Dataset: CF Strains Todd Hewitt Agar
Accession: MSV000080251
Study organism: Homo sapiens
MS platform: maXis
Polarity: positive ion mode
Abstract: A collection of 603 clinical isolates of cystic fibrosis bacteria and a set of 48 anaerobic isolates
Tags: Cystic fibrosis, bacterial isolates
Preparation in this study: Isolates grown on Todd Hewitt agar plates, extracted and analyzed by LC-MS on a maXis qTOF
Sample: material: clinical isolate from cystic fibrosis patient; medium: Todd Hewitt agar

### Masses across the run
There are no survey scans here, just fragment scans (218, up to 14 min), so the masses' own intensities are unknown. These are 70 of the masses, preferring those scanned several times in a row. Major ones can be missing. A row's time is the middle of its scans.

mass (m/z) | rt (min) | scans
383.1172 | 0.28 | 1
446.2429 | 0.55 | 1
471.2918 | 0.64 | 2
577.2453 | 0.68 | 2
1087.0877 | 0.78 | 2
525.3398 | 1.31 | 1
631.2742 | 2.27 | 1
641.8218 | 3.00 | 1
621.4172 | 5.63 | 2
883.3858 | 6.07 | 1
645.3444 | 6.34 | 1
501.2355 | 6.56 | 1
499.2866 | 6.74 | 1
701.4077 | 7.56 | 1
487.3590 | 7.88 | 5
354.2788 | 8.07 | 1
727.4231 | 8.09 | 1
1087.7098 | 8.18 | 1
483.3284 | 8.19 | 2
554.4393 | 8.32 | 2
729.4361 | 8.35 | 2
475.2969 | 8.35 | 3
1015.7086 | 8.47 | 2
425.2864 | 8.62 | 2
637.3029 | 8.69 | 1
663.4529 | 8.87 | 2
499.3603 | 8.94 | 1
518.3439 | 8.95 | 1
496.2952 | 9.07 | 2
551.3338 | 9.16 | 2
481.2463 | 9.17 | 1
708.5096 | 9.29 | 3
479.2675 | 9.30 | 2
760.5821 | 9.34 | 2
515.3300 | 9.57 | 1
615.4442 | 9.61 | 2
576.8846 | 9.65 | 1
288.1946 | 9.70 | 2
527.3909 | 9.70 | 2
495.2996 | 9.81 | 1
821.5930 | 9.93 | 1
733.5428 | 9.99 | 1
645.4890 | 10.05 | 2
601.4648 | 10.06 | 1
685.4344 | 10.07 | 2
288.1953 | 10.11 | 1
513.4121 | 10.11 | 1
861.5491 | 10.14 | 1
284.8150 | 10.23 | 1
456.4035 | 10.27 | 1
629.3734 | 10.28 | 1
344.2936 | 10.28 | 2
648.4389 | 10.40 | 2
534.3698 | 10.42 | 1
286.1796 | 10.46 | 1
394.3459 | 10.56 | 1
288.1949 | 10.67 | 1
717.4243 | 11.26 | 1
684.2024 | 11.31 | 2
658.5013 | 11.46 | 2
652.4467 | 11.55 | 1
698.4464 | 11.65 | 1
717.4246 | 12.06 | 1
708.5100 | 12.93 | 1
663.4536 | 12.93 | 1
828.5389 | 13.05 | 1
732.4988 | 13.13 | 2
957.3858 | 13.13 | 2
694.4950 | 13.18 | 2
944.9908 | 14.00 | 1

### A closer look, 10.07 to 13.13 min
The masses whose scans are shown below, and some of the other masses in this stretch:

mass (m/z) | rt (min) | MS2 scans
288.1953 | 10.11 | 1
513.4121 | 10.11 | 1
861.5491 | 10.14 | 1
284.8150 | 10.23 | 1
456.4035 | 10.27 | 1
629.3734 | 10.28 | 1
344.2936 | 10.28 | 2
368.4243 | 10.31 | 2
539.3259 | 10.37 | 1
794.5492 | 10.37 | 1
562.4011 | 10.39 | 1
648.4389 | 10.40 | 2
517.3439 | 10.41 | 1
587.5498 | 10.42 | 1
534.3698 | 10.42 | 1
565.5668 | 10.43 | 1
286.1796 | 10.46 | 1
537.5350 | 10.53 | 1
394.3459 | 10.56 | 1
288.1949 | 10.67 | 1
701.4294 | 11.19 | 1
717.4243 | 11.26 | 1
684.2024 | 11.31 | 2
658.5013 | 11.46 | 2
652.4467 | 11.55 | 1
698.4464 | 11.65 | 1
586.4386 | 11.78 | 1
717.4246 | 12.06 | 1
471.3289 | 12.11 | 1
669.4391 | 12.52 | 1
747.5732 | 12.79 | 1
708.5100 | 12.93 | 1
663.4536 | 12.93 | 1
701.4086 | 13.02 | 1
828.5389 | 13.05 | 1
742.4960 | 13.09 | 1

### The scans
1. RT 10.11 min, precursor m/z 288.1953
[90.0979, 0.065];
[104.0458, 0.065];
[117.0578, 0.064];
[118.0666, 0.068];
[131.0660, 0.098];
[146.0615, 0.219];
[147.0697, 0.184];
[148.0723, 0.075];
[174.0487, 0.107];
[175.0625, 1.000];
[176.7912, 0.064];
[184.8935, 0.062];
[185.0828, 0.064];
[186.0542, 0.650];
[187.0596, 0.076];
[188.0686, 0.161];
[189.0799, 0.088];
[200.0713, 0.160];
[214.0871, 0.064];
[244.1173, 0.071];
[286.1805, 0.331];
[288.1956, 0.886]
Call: Ion formula probably C18H26NO2+. A better scan would help confirm this.

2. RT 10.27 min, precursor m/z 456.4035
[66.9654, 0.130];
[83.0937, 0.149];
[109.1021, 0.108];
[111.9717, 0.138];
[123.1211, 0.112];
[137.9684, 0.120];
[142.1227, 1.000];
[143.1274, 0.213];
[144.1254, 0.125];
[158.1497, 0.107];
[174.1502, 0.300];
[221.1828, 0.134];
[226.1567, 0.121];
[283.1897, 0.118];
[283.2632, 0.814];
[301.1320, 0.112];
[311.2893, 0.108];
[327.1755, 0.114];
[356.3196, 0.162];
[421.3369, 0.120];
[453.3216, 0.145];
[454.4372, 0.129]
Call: Ion formula probably C27H54NO4+. Some main peaks are unassigned, so the spectrum may be mixed.

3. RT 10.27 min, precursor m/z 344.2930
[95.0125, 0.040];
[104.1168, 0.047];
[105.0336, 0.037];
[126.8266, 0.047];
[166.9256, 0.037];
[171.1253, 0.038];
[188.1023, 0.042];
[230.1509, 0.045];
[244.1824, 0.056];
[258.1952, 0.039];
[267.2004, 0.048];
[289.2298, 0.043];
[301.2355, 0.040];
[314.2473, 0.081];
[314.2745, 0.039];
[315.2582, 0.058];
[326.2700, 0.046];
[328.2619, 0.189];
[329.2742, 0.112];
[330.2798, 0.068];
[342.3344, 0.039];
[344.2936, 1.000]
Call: Small ions: 104.1168 C4H14N3+, 95.0125 C5H3O2+. Formula: undetermined. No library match.

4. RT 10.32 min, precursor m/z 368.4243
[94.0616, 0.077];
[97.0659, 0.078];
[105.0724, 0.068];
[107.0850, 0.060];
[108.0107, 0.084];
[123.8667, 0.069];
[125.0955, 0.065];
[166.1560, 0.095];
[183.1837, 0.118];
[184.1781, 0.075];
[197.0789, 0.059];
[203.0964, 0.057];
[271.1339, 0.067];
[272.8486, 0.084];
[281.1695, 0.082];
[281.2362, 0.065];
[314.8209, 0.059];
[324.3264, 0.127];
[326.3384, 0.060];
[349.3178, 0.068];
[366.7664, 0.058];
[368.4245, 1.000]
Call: Ion formula probably C25H54N+.

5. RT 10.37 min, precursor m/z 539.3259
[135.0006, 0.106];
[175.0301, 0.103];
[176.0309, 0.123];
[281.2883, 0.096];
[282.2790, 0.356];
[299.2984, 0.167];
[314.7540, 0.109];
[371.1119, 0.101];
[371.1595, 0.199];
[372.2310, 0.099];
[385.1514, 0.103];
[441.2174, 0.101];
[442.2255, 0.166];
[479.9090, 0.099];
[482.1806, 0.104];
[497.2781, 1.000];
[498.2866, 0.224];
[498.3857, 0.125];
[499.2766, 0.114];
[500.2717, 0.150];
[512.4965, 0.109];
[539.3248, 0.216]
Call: Composition C31H49NaO4P+; not identified further. Another ion of the same compound would help confirm this.

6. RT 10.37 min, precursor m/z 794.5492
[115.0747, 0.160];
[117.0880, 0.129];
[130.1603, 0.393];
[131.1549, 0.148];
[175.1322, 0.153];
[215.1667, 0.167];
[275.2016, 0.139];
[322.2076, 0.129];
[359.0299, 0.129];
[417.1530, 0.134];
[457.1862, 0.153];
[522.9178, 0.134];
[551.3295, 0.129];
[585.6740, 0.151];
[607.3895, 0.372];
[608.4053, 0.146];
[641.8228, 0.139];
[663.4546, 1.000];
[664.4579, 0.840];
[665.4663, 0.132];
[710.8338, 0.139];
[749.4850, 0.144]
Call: Precursor loses C2H7N to 749.4850. Small ions: 131.1549 C7H19N2+. Formula: undetermined. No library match.

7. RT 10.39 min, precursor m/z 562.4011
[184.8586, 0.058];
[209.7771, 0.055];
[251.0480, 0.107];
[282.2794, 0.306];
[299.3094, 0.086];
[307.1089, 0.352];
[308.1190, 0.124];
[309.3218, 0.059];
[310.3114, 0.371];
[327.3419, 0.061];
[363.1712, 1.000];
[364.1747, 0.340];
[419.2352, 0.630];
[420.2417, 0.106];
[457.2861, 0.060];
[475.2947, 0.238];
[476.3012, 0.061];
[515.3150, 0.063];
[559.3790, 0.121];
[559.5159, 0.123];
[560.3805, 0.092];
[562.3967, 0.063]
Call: Ion formula probably C33H57NO4P+.
Peaks:
282.2794 = C18H36NO+
310.3114 = C20H40NO+
363.1712 = C20H28O4P+
419.2352 = C24H36O4P+
475.2947 = C28H44O4P+
562.3967 = C33H57NO4P+ precursor

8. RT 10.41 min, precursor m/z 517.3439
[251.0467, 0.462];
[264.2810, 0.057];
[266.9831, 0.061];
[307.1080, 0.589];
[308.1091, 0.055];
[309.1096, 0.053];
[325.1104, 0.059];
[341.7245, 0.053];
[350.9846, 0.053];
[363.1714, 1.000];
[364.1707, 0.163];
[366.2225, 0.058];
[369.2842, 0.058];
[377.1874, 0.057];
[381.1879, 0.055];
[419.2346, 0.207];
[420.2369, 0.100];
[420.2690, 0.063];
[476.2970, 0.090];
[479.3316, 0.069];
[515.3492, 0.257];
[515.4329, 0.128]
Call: Ion C31H50O4P+, likely [M+H]+ of C31H49O4P; structure open.
Structure candidates for C31H49O4P [M+H]+, most likely first:
CC(C)OP(=O)(Oc1ccc(C(C)(C)C)cc1C(C)(C)C)Oc1ccc(C(C)(C)C)cc1C(C)(C)C (in silico) (0.14)
CCCOP(=O)(Oc1ccc(C(C)(C)C)cc1C(C)(C)C)Oc1ccc(C(C)(C)C)cc1C(C)(C)C (in silico) (0.06)
other (0.80)
Peaks:
307.1080 = C16H20O4P+
363.1714 = C20H28O4P+
377.1874 = C21H30O4P+
419.2346 = C24H36O4P+

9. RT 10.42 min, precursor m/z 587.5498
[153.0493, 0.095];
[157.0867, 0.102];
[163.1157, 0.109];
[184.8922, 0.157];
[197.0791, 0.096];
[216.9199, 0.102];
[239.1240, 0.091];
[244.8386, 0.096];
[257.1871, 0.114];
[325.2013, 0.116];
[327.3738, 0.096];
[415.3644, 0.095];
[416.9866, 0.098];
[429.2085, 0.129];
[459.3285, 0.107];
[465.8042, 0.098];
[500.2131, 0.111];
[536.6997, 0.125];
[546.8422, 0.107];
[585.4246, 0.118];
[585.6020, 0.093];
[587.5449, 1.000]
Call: Ion formula probably C36H72N2NaO2+. Another ion of the same compound would help confirm this.

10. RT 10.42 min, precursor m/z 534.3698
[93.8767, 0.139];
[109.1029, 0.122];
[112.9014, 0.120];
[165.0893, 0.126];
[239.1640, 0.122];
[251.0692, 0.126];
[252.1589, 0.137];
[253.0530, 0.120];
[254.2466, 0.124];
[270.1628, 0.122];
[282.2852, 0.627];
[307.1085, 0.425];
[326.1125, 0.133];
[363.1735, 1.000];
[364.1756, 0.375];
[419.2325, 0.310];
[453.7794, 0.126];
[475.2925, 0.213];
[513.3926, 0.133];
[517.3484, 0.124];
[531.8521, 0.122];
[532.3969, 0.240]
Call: Comes out with scan 8, and the two masses fit one molecule, C31H49O4P, as [M+H]+ there and [M+NH4]+ here. That would make the ion C31H53NO4P+.

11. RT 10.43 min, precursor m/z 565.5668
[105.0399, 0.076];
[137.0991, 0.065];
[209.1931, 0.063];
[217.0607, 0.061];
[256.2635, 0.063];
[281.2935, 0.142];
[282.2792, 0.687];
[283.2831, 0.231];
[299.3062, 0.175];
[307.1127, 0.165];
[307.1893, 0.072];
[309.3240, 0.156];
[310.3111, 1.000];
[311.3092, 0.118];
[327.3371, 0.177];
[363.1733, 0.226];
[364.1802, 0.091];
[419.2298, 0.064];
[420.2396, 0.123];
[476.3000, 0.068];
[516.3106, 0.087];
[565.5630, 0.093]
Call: Ion C36H73N2O2+, likely [M+H]+ of C36H72N2O2; structure open.
Structure candidates for C36H72N2O2 [M+H]+, most likely first:
N-[2-(hexadecanoylamino)ethyl]octadecanamide, CCCCCCCCCCCCCCCCCC(=O)NCCNC(=O)CCCCCCCCCCCCCCC (0.21)
N-[4-(hexadecanoylamino)butyl]hexadecanamide, CCCCCCCCCCCCCCCC(=O)NCCCCNC(=O)CCCCCCCCCCCCCCC (0.18)
other (0.61)
Peaks:
256.2635 = C16H34NO+
281.2935 = C18H37N2+
282.2792 = C18H36NO+
299.3062 = C18H39N2O+
309.3240 = C20H41N2+
310.3111 = C20H40NO+
327.3371 = C20H43N2O+
565.5630 = C36H73N2O2+ precursor

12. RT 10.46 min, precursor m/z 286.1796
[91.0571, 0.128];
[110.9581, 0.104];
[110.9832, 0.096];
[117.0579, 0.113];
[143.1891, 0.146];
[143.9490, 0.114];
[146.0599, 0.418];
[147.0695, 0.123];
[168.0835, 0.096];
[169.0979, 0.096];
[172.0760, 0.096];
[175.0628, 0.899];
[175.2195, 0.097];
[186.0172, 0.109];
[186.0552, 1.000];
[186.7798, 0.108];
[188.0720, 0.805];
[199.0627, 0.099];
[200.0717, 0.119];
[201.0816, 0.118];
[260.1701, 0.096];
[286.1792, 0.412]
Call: Ion C18H24NO2+, likely [M+H]+ of C18H23NO2; structure open.
Structure candidates for C18H23NO2 [M+H]+, most likely first:
1-hydroxy-2-(non-1-en-1-yl)quinolin-4-one, CCCCCCCC=Cc1cc(=O)c2ccccc2n1O (0.21)
3-(3-cyclohexylpropyl)-4-hydroxy-1H-quinolin-2-one, O=c1[nH]c2ccccc2c(O)c1CCCC1CCCCC1 (0.06)
other (0.73)
Peaks:
146.0599 = C9H8NO+
172.0760 = C11H10NO+
186.0552 = C11H8NO2+
286.1792 = C18H24NO2+ precursor

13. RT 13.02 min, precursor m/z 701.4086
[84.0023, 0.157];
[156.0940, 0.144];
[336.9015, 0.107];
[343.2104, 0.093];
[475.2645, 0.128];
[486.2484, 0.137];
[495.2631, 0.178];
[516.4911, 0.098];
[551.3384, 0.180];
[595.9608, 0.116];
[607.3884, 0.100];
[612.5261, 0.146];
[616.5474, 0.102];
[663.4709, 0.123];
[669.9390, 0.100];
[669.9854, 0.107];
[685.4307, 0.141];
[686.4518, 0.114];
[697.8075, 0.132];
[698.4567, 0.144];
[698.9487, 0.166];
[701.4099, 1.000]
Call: Ion formula probably C42H63KO4P+. Another ion of the same compound would help confirm this.

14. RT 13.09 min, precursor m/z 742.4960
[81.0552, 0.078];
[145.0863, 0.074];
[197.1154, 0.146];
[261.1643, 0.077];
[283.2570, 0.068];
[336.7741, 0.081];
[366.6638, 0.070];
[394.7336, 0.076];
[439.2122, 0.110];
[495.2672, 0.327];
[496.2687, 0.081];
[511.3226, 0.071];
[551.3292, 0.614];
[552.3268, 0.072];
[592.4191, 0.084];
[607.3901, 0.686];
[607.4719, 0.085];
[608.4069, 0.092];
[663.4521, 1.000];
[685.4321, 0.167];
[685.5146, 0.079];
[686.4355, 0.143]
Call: Precursor loses C4H8 to 686.4355. Ranked ion formulas (unconfirmed): C40H73NO9P+, score 0.10. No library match.

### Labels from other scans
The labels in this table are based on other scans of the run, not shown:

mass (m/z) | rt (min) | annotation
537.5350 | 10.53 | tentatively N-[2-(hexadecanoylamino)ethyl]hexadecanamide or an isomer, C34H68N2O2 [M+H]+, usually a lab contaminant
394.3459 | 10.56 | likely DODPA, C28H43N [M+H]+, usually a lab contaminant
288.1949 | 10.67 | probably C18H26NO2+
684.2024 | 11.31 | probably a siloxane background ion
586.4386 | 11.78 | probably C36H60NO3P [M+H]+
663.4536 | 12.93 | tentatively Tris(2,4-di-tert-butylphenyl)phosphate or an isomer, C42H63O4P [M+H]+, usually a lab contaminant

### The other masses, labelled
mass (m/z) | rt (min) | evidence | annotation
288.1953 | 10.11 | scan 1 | tentatively C18H26NO2+
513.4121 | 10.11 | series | probably an ethoxylated polymer, in a series 44.026 Da apart in neutral mass
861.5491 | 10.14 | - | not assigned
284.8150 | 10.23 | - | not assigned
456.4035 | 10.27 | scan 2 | tentatively C27H54NO4+ (the spectrum may be mixed)
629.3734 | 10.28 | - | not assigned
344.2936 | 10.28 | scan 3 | not assigned
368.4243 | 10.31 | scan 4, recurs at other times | tentatively C25H54N+ (perhaps background, or a peak's tail)
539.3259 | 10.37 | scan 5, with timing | probably [M+Na]+ of the molecule that gives 517.3439 (C31H49O4P)
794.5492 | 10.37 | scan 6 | not assigned
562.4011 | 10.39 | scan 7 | tentatively C33H57NO4P+
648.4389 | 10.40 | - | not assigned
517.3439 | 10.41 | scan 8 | probably C31H49O4P [M+H]+
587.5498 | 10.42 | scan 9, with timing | probably [M+Na]+ of the molecule that gives 565.5668 (C36H72N2O2)
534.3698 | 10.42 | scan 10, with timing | probably [M+NH4]+ of the molecule that gives 517.3439 (C31H49O4P)
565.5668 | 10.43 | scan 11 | probably C36H72N2O2 [M+H]+
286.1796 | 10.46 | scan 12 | probably C18H23NO2 [M+H]+
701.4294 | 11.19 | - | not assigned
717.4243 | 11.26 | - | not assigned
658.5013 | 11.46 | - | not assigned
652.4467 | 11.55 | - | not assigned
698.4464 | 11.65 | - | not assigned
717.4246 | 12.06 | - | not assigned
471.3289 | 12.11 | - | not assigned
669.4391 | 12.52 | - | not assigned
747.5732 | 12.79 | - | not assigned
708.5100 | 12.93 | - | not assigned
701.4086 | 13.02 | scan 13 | tentatively C42H63KO4P+
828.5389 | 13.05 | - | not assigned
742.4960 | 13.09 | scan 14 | not assigned

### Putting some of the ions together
- At 10.41 min, 3 masses probably come from one molecule, C31H49O4P: 517.3439 [M+H]+, 539.3259 [M+Na]+ and 534.3698 [M+NH4]+.
- At 10.43 min, 2 masses probably come from one molecule, C36H72N2O2: 565.5668 [M+H]+ and 587.5498 [M+Na]+.